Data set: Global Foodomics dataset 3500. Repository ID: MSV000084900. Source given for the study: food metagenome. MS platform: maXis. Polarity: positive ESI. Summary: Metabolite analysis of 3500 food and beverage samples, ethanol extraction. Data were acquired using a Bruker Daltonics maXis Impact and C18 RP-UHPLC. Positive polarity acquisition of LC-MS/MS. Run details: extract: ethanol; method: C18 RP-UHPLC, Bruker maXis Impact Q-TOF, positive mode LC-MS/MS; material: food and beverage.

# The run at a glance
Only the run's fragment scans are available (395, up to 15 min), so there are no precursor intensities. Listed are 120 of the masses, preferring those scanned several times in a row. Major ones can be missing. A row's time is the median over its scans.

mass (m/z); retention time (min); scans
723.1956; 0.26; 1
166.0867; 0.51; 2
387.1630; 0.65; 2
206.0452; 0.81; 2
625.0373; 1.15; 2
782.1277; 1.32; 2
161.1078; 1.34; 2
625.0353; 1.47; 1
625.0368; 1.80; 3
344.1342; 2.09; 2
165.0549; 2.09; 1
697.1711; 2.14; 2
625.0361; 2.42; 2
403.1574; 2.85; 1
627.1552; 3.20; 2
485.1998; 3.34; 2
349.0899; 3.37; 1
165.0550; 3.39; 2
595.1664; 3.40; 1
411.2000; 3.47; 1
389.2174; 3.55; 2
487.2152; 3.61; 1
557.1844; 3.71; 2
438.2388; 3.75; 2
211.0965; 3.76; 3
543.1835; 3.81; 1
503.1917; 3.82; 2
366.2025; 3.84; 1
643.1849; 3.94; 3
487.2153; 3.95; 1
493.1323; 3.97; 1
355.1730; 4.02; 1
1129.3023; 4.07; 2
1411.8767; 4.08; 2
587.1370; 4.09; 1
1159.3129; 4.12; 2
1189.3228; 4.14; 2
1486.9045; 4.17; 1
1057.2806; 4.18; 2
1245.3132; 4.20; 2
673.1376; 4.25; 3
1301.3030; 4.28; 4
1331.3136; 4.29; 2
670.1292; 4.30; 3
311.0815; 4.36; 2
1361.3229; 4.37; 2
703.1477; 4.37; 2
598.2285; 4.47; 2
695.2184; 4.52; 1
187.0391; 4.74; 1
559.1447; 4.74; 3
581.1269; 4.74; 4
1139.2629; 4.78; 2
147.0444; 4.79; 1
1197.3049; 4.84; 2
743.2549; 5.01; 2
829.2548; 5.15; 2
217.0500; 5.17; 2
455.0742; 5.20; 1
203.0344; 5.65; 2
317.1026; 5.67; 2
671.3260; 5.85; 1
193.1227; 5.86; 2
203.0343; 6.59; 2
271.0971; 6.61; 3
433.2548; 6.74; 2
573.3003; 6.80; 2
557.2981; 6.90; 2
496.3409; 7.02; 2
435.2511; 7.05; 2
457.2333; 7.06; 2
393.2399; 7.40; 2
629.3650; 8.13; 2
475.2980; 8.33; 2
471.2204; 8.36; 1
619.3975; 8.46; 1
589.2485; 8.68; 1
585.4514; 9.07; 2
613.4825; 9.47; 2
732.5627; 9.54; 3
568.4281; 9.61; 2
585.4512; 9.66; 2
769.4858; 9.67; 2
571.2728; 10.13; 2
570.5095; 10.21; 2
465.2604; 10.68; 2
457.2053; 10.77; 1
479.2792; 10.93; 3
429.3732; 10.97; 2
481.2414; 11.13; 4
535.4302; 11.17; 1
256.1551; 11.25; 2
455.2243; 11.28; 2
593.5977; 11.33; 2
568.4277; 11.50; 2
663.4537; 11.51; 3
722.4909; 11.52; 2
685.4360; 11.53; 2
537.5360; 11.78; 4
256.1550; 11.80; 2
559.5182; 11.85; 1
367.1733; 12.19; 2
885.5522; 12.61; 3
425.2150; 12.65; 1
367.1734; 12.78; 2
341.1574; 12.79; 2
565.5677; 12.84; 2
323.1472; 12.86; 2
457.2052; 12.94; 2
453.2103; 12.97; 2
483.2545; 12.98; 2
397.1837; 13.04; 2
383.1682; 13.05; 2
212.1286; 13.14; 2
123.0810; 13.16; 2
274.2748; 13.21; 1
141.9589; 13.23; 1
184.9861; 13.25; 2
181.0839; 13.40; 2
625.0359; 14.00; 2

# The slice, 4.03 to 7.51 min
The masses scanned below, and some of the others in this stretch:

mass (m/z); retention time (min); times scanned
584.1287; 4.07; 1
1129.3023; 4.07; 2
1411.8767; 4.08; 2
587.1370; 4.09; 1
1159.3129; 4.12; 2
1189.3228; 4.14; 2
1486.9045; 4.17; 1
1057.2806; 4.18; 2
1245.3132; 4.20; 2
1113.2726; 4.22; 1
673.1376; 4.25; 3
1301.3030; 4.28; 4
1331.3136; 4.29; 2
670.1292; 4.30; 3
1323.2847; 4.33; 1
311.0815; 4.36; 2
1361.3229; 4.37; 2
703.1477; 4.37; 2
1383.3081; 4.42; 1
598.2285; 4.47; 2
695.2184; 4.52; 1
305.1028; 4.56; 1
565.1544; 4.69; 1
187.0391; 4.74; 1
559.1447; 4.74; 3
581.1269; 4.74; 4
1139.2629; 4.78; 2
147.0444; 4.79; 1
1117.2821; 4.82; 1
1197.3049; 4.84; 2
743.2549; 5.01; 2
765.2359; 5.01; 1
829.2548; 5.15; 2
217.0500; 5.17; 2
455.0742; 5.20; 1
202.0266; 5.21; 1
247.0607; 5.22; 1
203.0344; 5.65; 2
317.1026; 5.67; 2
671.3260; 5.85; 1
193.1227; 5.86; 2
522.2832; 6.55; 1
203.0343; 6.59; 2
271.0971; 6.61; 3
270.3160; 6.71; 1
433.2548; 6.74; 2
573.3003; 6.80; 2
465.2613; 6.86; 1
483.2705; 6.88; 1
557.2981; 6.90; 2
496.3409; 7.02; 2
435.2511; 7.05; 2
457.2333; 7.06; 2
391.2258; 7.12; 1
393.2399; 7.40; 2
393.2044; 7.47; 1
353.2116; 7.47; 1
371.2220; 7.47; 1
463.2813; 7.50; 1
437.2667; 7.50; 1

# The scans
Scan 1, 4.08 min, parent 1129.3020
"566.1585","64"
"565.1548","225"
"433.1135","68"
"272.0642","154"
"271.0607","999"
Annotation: Composition C52H57O28+; not identified further. Confidence 0.99.
Possible structures for C26H28O14 [2M+H]+ (probability): Apiin, O=c1cc(-c2ccc(O)cc2)oc2cc(OC3OC(CO)C(O)C(O)C3OC3OCC(O)(CO)C3O)cc(O)c12 (0.17); not listed (0.83)
Peak assignments: 433.1135: C21H21O10+; 271.0607: C15H11O5+

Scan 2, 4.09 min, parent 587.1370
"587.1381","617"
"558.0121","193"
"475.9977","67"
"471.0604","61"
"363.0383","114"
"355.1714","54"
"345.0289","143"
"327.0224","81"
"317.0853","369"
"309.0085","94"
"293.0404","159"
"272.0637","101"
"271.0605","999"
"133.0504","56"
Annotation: Likely formula C26H28O14 ([M+Na]+, ion C26H28NaO14+). Confidence 0.93.
Peak assignments: 587.1381: C26H28NaO14+ (precursor); 317.0853: C11H18NaO9+; 309.0085: C9H9O12+; 271.0605: C15H11O5+; 133.0504: C5H9O4+

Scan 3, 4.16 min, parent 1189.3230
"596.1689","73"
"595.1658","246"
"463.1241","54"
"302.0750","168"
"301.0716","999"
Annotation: Composition C54H61O30+; not identified further. Confidence 0.95.
Peak assignments: 463.1241: C22H23O11+; 301.0716: C16H13O6+

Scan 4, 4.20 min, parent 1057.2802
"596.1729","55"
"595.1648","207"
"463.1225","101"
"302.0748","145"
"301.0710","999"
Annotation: Tentative composition C47H54NaO26+. This ion alone may not settle the call. Confidence 0.70.
Peak assignments: 463.1225: C20H24NaO11+; 301.0710: C16H13O6+

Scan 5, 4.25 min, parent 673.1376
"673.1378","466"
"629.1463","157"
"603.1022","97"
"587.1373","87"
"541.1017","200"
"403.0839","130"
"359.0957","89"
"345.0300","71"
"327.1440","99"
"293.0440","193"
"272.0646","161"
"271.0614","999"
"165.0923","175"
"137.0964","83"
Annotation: Likely formula C29H30O17 ([M+Na]+, ion C29H30NaO17+). Confidence 0.96.
Peak assignments: 673.1378: C29H30NaO17+ (precursor); 587.1373: C26H28NaO14+ (loss of C3H2O3); 359.0957: C13H20NaO10+; 345.0300: C9H13O14+; 327.1440: C16H23O7+; 293.0440: C17H9O5+; 271.0614: C15H11O5+; 165.0923: C10H13O2+; 137.0964: C9H13O+

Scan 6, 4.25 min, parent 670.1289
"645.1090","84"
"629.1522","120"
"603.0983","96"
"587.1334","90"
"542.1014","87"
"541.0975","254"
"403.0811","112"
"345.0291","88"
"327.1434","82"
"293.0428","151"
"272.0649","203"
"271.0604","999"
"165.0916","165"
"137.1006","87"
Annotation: By mass alone: 165.0916 C10H13O2+. No formula scored well. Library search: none.

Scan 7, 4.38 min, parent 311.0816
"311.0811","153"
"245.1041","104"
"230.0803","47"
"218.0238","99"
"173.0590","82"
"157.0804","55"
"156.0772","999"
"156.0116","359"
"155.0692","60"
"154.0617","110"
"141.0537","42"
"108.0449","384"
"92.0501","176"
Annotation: [M+H]+ of C12H14N4O4S, probably Sulfadimethoxine, COc1cc(NS(=O)(=O)c2ccc(N)cc2)nc(OC)n1. Confidence 0.79. Likely class: Benzene and substituted derivatives.
Possible structures for C12H14N4O4S [M+H]+ (probability): Sulfadimethoxine, COc1cc(NS(=O)(=O)c2ccc(N)cc2)nc(OC)n1 (0.79); sulphamoprine, COc1cc(OC)nc(NS(=O)(=O)c2ccc(N)cc2)n1 (0.09); Sulfadoxine, COc1ncnc(NS(=O)(=O)c2ccc(N)cc2)c1OC (0.05); not listed (0.07)
Peak assignments: 311.0811: C12H15N4O4S+ (precursor); 245.1041: C12H13N4O2+ (loss of H2O2S); 218.0238: C6H8N3O4S+ (piece *S(=O)(=O)Nc1cc(OC)nc(OC)n1); 156.0772: C6H10N3O2+ (piece *Nc1cc(OC)nc(OC)n1); 156.0116: C6H6NO2S+ (piece *S(=O)(=O)c1ccc(N)cc1); 154.0617: C6H8N3O2+ (piece *Nc1cc(OC)nc(OC)n1); 108.0449: C6H6NO+; 92.0501: C6H6N+ (piece *c1ccc(N)cc1)

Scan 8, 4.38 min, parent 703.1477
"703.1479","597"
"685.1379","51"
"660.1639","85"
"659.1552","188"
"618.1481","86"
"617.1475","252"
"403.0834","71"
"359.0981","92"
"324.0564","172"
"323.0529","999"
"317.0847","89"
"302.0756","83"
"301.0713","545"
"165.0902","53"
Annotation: Likely formula C30H32O18 ([M+Na]+, ion C30H32NaO18+). Confidence 0.98.
Possible structures for C30H32O18 [M+Na]+ (probability): COc1ccc(-c2cc(=O)c3c(O)cc(OC4OC(COC(=O)CC(=O)O)C(O)C(O)C4OC4OCC(O)(CO)C4O)cc3o2)cc1O (in silico) (0.14); Chrysoeriol 7-O-(6''-malonyl-apiosyl-glucoside), COc1cc(-c2cc(=O)c3c(O)cc(OC4OC(COC(=O)CC(=O)O)C(O)C(O)C4OC4OCC(O)(CO)C4O)cc3o2)ccc1O (0.11); not listed (0.75)
Peak assignments: 703.1479: C30H32NaO18+ (precursor); 685.1379: C30H30NaO17+ (loss of H2O); 617.1475: C27H30NaO15+ (loss of C3H2O3); 403.0834: C23H15O7+; 359.0981: C15H19O10+; 323.0529: C16H12NaO6+; 317.0847: C11H18NaO9+; 301.0713: C16H13O6+

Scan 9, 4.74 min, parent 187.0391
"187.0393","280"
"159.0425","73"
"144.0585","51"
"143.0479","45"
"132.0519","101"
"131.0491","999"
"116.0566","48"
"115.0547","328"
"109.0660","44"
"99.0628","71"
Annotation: Tentative composition C11H7O3+. The call may need more than this one scan. Confidence 0.81.
Possible structures for C11H6O3 [M+H]+ (probability): pyrano[3,2-b][1]benzofuran-2-one, O=c1ccc2oc3ccccc3c2o1 (0.13); Psoralen, O=c1ccc2cc3ccoc3cc2o1 (0.10); furo[2,3-g]chromen-2-one, O=c1cc2cc3occcc3cc2o1 (0.04); Bakuchicin, O=c1ccc2c(ccc3ccoc32)o1 (0.04); angelicin, O=c1ccc2ccc3occc3c2o1 (0.03); not listed (0.66)
Peak assignments: 187.0393: C11H7O3+ (precursor); 131.0491: C9H7O+ (loss of C2O2); 115.0547: C9H7+ (loss of C2O3)

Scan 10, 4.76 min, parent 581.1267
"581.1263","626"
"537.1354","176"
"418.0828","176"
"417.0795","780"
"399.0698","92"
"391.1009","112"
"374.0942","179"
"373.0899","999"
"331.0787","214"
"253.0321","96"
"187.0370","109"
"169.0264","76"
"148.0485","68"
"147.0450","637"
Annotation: Likely formula C27H26O13 ([M+Na]+, ion C27H26NaO13+). Confidence 0.99.
Possible structures for C27H26O13 [M+Na]+ (probability): O=C(O)CC(=O)OCC1OC(OC(=O)C=Cc2ccc(O)cc2)C(O)C(OC(=O)C=Cc2ccc(O)cc2)C1O (in silico) (0.09); O=C(O)CC(=O)OCC1OC(OC(=O)C=Cc2ccc(O)cc2)C(OC(=O)C=Cc2ccc(O)cc2)C(O)C1O (in silico) (0.06); O=C(O)CC(=O)OCC1OC(OC(=O)C=Cc2ccc(O)cc2)C(O)C(O)C1OC(=O)C=Cc1ccc(O)cc1 (in silico) (0.03); not listed (0.82)
Peak assignments: 581.1263: C27H26NaO13+ (precursor); 417.0795: C18H18NaO10+; 399.0698: C18H16NaO9+; 391.1009: C17H20NaO9+; 373.0899: C17H18NaO8+; 331.0787: C15H16NaO7+; 253.0321: C9H10NaO7+; 187.0370: C9H8NaO3+; 169.0264: C9H6NaO2+; 147.0450: C9H7O2+

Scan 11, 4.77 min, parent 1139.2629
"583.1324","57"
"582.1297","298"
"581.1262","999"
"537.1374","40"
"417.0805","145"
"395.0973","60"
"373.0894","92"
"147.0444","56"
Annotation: Appears at about the same time as scan 10, and the two masses fit one molecule, C27H26O13, as [M+Na]+ there and [2M+Na]+ here. The ion is then C54H52NaO26+.

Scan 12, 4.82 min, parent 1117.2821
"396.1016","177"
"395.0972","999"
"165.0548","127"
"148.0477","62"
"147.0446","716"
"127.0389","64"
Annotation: Likely formula C27H26O13 ([2M+H]+, ion C54H53O26+). This ion alone may not settle the call. Confidence 0.91.
Peak assignments: 395.0972: C18H19O10+; 165.0548: C9H9O3+; 147.0446: C9H7O2+; 127.0389: C6H7O3+

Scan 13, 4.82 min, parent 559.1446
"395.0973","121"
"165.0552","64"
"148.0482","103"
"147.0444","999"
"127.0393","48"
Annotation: Appears at about the same time as scan 10, and together they fit one molecule, C27H26O13, as [M+Na]+ there and [M+H]+ here. That would make the ion C27H27O13+.
Possible structures for C27H26O13 [M+H]+ (probability): O=C(O)CC(=O)OCC1OC(OC(=O)C=Cc2ccc(O)cc2)C(O)C(OC(=O)C=Cc2ccc(O)cc2)C1O (in silico) (0.17); O=C(O)CC(=O)OCC1OC(OC(=O)C=Cc2ccc(O)cc2)C(OC(=O)C=Cc2ccc(O)cc2)C(O)C1O (in silico) (0.03); not listed (0.80)
Peak assignments: 395.0973: C18H19O10+; 165.0552: C9H9O3+; 147.0444: C9H7O2+; 127.0393: C6H7O3+

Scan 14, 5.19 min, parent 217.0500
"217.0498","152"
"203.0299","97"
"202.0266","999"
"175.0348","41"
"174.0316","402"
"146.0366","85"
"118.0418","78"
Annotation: Likely Bergapten, COc1c2ccoc2cc2oc(=O)ccc12 or a close isomer (C12H8O4, [M+H]+). Confidence 0.75. Likely class: Coumarins and derivatives.
Possible structures for C12H8O4 [M+H]+ (probability): Bergapten, COc1c2ccoc2cc2oc(=O)ccc12 (0.46); methoxsalen, COc1c2occc2cc2ccc(=O)oc12 (0.06); 4-methoxyfuro[2,3-f]chromen-7-one, COc1cc2oc(=O)ccc2c2occc12 (0.06); not listed (0.42)
Peak assignments: 217.0498: C12H9O4+ (precursor); 202.0266: C11H6O4+•; 174.0316: C10H6O3+•

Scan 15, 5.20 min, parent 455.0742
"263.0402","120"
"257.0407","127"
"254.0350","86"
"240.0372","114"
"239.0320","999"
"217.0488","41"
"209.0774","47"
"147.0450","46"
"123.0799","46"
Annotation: Elutes with scan 14, and together they fit one molecule, C12H8O4, as [M+H]+ there and [2M+Na]+ here. The ion is then C24H16NaO8+.
Peak assignments: 239.0320: C12H8NaO4+; 147.0450: C9H7O2+

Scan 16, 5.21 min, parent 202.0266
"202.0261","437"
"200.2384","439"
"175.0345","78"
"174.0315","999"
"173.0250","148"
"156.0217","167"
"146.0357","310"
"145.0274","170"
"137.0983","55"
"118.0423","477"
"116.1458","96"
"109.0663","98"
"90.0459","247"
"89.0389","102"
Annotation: Reads as metal adduct ion. Confidence 0.50.

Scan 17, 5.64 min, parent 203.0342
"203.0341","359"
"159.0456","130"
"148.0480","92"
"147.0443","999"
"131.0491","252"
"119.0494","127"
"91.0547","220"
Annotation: Composition C11H7O4+; not identified further. Confidence 1.00. Likely class: Coumarins and derivatives.
Peak assignments: 203.0341: C11H7O4+ (precursor); 147.0443: C9H7O2+ (loss of C2O2); 131.0491: C9H7O+ (loss of C2O3); 119.0494: C8H7O+ (loss of C3O3)

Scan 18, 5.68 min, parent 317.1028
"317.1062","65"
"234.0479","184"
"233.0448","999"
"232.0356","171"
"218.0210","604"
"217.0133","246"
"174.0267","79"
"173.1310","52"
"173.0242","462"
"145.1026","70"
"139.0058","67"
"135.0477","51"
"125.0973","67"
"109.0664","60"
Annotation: Tentatively Byakangelicol, COc1c2ccoc2c(OCC2OC2(C)C)c2oc(=O)ccc12 or a related isomer (C17H16O6, [M+H]+). Confidence 0.57. Likely class: Coumarins and derivatives.
Possible structures for C17H16O6 [M+H]+ (probability): Byakangelicol, COc1c2ccoc2c(OCC2OC2(C)C)c2oc(=O)ccc12 (0.13); Isobyakangelicol, COc1c2ccoc2c(OCC(=O)C(C)C)c2oc(=O)ccc12 (0.10); Apaensin, C=C(C)C(O)COc1c2ccoc2c(OC)c2oc(=O)ccc12 (0.05); not listed (0.72)
Peak assignments: 317.1062: C17H17O6+ (precursor); 233.0448: C12H9O5+ (loss of C5H8O); 218.0210: C11H6O5+•

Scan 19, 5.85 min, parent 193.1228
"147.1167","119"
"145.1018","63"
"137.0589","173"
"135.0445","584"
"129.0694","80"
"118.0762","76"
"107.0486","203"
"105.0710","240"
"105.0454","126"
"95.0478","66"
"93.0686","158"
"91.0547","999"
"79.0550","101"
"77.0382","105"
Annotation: Tentatively Senkyunolide A, CCCCC1OC(=O)C2=C1CCC=C2 (C12H16O2, [M+H]+). Confidence 0.54.
Possible structures for C12H16O2 [M+H]+ (probability): Senkyunolide A, CCCCC1OC(=O)C2=C1CCC=C2 (0.54); 3-butan-2-yl-4,5-dihydro-3H-2-benzofuran-1-one, CCC(C)C1OC(=O)C2=C1CCC=C2 (0.05); not listed (0.41)
Peak assignments: 147.1167: C11H15+ (loss of CH2O2); 145.1018: C11H13+ (loss of CH4O2); 135.0445: C8H7O2+ (loss of C4H10); 129.0694: C10H9+; 107.0486: C7H7O+ (loss of C5H10O); 105.0710: C8H9+ (loss of C4H8O2); 91.0547: C7H7+; 79.0550: C6H7+; 77.0382: C6H5+

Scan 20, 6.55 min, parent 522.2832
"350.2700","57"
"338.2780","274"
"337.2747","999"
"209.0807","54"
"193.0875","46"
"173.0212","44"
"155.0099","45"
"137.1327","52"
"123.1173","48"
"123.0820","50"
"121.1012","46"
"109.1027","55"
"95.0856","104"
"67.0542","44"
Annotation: Composition C24H45NO9P+; not identified further. Confidence 0.99. Likely class: Glycerophospholipids.
Peak assignments: 350.2700: C21H36NO3+; 337.2747: C21H37O3+; 209.0807: C11H13O4+; 173.0212: C3H10O6P+; 155.0099: C3H8O5P+; 137.1327: C10H17+; 123.1173: C9H15+; 121.1012: C9H13+; 95.0856: C7H11+; 67.0542: C5H7+

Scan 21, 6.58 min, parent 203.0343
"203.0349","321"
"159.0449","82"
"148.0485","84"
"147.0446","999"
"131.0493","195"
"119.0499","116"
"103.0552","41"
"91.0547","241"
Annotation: Composition C11H7O4+; not identified further. Confidence 1.00. Likely class: Coumarins and derivatives.
Peak assignments: 203.0349: C11H7O4+ (precursor); 159.0449: C10H7O2+ (loss of CO2); 147.0446: C9H7O2+ (loss of C2O2); 131.0493: C9H7O+ (loss of C2O3); 119.0499: C8H7O+ (loss of C3O3); 103.0552: C8H7+ (loss of C3O4)

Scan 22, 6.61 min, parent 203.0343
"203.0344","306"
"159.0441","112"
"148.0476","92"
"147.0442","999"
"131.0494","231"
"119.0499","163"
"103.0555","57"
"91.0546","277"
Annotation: Composition C11H7O4+; not identified further. Confidence 1.00. Likely class: Coumarins and derivatives.
Peak assignments: 203.0344: C11H7O4+ (precursor); 159.0441: C10H7O2+ (loss of CO2); 147.0442: C9H7O2+ (loss of C2O2); 131.0494: C9H7O+ (loss of C2O3); 119.0499: C8H7O+ (loss of C3O3)

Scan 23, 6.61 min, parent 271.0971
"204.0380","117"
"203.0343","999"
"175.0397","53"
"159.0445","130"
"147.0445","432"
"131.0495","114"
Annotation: Tentatively Imperatorin, CC(C)=CCOc1c2occc2cc2ccc(=O)oc12 (C16H14O4, [M+H]+). Confidence 0.61. Likely class: Coumarins and derivatives.
Possible structures for C16H14O4 [M+H]+ (probability): Imperatorin, CC(C)=CCOc1c2occc2cc2ccc(=O)oc12 (0.61); isoimperatorin, CC(C)=CCOc1c2ccoc2cc2oc(=O)ccc12 (0.09); 9-(2-methylbut-3-en-2-yloxy)furo[3,2-g]chromen-7-one, C=CC(C)(C)Oc1c2occc2cc2ccc(=O)oc12 (0.09); not listed (0.21)
Peak assignments: 203.0343: C11H7O4+ (loss of C5H8); 175.0397: C10H7O3+ (loss of C6H8O); 159.0445: C10H7O2+; 147.0445: C9H7O2+; 131.0495: C9H7O+

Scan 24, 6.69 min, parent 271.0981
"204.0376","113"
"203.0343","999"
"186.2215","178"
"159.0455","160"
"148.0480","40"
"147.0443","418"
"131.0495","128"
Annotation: Tentatively Imperatorin, CC(C)=CCOc1c2occc2cc2ccc(=O)oc12 (C16H14O4, [M+H]+). Confidence 0.60. Likely class: Coumarins and derivatives.
Possible structures for C16H14O4 [M+H]+ (probability): Imperatorin, CC(C)=CCOc1c2occc2cc2ccc(=O)oc12 (0.60); isoimperatorin, CC(C)=CCOc1c2ccoc2cc2oc(=O)ccc12 (0.09); 9-(2-methylbut-3-en-2-yloxy)furo[3,2-g]chromen-7-one, C=CC(C)(C)Oc1c2occc2cc2ccc(=O)oc12 (0.09); not listed (0.22)
Peak assignments: 203.0343: C11H7O4+ (loss of C5H8); 147.0443: C9H7O2+; 131.0495: C9H7O+

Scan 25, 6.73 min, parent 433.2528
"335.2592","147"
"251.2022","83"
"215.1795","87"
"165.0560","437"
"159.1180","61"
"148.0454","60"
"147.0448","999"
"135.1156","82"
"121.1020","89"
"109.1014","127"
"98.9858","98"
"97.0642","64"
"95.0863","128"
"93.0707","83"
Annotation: By mass alone: 121.1020 C9H13+, 109.1014 C8H13+, 95.0863 C7H11+, 93.0707 C7H9+. No formula scored well. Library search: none.

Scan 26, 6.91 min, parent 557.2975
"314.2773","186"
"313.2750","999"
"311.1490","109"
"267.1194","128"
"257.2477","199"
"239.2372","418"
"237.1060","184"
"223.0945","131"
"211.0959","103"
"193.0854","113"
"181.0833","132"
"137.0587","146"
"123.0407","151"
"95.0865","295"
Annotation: Tentatively the lipid SQMG 16:0 (C25H48O11S, [M+H]+). A better scan would help confirm this. Confidence 0.61.
Peak assignments: 313.2750: C19H37O3+; 257.2477: C16H33O2+; 239.2372: C16H31O+; 193.0854: C11H13O3+; 95.0865: C7H11+

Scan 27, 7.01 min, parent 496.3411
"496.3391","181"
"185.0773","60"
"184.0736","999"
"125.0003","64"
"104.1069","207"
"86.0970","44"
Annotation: [M+H]+ of LPC 16:0, C24H50NO7P (rule-based lipid annotation).
Peak assignments: 496.3391: C24H51NO7P+ (precursor); 184.0736: C5H15NO4P+; 125.0003: C2H6O4P+; 104.1069: C5H14NO+; 86.0970: C5H12N+

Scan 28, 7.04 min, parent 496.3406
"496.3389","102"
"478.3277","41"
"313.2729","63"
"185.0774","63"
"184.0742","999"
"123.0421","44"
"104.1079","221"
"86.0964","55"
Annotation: Level 3: LPC 16:0 | C24H50NO7P | [M+H]+.
Peak assignments: 496.3389: C24H51NO7P+ (precursor); 184.0742: C5H15NO4P+; 104.1079: C5H14NO+; 86.0964: C5H12N+

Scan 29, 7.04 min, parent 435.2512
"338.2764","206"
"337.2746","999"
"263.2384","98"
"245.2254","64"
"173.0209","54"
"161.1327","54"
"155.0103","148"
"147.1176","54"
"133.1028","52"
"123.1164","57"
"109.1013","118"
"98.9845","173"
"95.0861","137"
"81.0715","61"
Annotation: Tentatively the lipid LPA 18:2 (C21H39O7P, [M+H]+). Confidence 0.57.
Peak assignments: 337.2746: C21H37O3+ (loss of H3PO4); 263.2384: C18H31O+; 173.0209: C3H10O6P+; 161.1327: C12H17+; 155.0103: C3H8O5P+; 147.1176: C11H15+; 123.1164: C9H15+; 109.1013: C8H13+; 98.9845: H4O4P+; 95.0861: C7H11+

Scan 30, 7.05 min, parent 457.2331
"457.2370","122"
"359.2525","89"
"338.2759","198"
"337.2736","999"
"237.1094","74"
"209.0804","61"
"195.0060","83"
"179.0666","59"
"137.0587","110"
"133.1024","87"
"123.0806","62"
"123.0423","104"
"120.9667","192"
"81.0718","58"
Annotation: Comes out with scan 29, and together they fit one molecule, C21H39O7P, as [M+H]+ there and [M+Na]+ here. The ion is then C21H39NaO7P+.

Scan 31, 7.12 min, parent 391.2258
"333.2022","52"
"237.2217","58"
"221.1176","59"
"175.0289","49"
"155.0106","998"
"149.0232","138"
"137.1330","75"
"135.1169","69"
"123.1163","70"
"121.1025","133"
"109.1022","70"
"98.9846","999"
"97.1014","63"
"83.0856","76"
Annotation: Likely formula C19H35O6P ([M+H]+, ion C19H36O6P+). Confidence 0.79.
Peak assignments: 237.2217: C16H29O+; 155.0106: C3H8O5P+; 149.0232: C8H5O3+; 137.1330: C10H17+; 135.1169: C10H15+; 123.1163: C9H15+; 109.1022: C8H13+; 98.9846: H4O4P+; 97.1014: C7H13+; 83.0856: C6H11+

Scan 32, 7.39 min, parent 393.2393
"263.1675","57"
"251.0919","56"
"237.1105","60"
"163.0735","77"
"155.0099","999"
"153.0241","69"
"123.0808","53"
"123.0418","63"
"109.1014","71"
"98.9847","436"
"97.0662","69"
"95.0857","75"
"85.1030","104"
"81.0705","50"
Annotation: By mass alone: 123.0808 C8H11O+, 109.1014 C8H13+, 95.0857 C7H11+, 81.0705 C6H9+. No formula scored well. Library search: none.

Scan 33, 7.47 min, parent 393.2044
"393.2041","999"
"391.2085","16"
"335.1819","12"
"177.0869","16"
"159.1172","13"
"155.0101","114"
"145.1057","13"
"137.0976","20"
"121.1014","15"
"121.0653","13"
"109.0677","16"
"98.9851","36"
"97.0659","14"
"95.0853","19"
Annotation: Tentative composition C23H30NaO4+. This ion alone may not settle the call. Confidence 0.69.
Peak assignments: 393.2041: C23H30NaO4+ (precursor); 159.1172: C12H15+; 121.1014: C9H13+; 121.0653: C8H9O+; 97.0659: C6H9O+; 95.0853: C7H11+

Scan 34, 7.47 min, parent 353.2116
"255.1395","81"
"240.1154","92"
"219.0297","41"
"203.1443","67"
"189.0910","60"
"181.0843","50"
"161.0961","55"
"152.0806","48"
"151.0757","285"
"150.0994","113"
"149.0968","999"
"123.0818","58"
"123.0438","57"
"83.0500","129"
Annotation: Tentative composition C23H29O3+. Confidence 0.80.
Possible structures for C23H28O3 [M+H]+ (probability): CCCc1ccc(C2COc3c(ccc4c3CCC(C)(C)O4)C2)c(O)c1 (0.21); CCCc1ccc(C2COc3c(ccc4c3CCC(C)(C)O4)C2)cc1O (0.06); not listed (0.73)
Peak assignments: 255.1395: C17H19O2+ (loss of C6H10O); 203.1443: C14H19O+; 189.0910: C12H13O2+; 161.0961: C11H13O+; 151.0757: C9H11O2+; 149.0968: C10H13O+; 123.0438: C7H7O2+; 83.0500: C5H7O+

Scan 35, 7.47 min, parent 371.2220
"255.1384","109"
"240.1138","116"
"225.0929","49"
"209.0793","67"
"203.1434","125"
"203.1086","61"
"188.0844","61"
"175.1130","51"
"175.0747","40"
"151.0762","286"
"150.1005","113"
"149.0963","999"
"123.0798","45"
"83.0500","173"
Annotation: Tentative composition C23H31O4+. Confidence 0.70.
Peak assignments: 255.1384: C17H19O2+; 203.1434: C14H19O+; 175.1130: C12H15O+; 151.0762: C9H11O2+; 149.0963: C10H13O+; 123.0798: C8H11O+; 83.0500: C5H7O+

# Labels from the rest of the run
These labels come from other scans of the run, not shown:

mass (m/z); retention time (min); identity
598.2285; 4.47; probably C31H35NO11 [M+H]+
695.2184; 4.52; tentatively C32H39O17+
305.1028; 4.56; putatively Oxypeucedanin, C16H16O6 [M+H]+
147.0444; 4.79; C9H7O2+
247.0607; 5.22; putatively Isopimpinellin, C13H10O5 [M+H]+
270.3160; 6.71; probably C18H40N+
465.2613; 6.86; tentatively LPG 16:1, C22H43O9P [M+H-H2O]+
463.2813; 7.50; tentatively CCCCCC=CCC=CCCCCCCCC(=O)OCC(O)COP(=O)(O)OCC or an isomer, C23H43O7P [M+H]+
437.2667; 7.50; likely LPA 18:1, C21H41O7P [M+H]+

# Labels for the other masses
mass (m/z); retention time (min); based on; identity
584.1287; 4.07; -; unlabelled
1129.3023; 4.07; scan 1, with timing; probably [2M+H]+ of the molecule that gives 587.1370 (C26H28O14)
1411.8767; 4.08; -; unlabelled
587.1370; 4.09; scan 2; probably C26H28O14 [M+Na]+
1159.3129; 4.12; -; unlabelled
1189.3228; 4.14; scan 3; C54H61O30+
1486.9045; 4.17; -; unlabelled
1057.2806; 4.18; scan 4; tentatively C47H54NaO26+
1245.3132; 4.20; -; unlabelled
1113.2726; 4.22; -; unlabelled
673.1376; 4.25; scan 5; probably C29H30O17 [M+Na]+
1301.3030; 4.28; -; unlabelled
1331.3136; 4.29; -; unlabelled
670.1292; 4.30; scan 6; unlabelled
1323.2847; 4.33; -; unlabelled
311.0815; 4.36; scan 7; likely Sulfadimethoxine, C12H14N4O4S [M+H]+, often an added standard
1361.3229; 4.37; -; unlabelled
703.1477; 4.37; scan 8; probably C30H32O18 [M+Na]+
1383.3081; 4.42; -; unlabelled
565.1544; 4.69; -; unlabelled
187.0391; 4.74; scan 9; tentatively C11H7O3+
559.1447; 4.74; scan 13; probably C27H26O13 [M+H]+
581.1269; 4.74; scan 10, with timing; probably [M+Na]+ of the molecule that gives 559.1447 (C27H26O13)
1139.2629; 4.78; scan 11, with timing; probably [2M+Na]+ of the molecule that gives 559.1447 (C27H26O13)
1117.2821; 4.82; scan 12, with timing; probably [2M+H]+ of the molecule that gives 559.1447 (C27H26O13)
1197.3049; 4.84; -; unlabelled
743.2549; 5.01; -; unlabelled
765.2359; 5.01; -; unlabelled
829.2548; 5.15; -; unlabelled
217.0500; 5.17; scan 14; likely Bergapten or an isomer, C12H8O4 [M+H]+
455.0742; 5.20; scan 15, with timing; probably [2M+Na]+ of the molecule that gives 217.0500 (likely Bergapten or an isomer)
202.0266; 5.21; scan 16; probably a metal adduct ion
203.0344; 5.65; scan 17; C11H7O4+
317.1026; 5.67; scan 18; tentatively Byakangelicol or an isomer, C17H16O6 [M+H]+
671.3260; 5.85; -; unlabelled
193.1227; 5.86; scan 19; tentatively Senkyunolide A, C12H16O2 [M+H]+
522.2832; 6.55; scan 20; C24H45NO9P+
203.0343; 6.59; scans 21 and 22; C11H7O4+
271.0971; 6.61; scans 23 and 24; tentatively Imperatorin, C16H14O4 [M+H]+
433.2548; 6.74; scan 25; unlabelled
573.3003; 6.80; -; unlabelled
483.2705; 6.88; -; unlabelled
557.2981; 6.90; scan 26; tentatively SQMG 16:0, C25H48O11S [M+H]+
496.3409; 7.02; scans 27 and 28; LPC 16:0, C24H50NO7P [M+H]+
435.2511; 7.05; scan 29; tentatively LPA 18:2, C21H39O7P [M+H]+
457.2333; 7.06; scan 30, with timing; probably [M+Na]+ of the molecule that gives 435.2511 (tentatively LPA 18:2)
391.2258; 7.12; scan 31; probably C19H35O6P [M+H]+
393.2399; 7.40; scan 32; unlabelled
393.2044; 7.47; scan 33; tentatively C23H30NaO4+
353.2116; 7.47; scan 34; tentatively C23H29O3+
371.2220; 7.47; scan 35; tentatively C23H31O4+

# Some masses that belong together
- At 4.09 min, 2 masses probably come from one molecule, C26H28O14: 587.1370 [M+Na]+ and 1129.3023 [2M+H]+.
- At 4.74 min, 4 masses probably come from one molecule, C27H26O13: 559.1447 [M+H]+, 581.1269 [M+Na]+, 1117.2821 [2M+H]+ and 1139.2629 [2M+Na]+.
- At 5.17 min, 2 masses probably come from one molecule, likely Bergapten or an isomer (C12H8O4): 217.0500 [M+H]+ and 455.0742 [2M+Na]+.
- At 7.05 min, 2 masses probably come from one molecule, tentatively LPA 18:2 (C21H39O7P): 435.2511 [M+H]+ and 457.2333 [M+Na]+.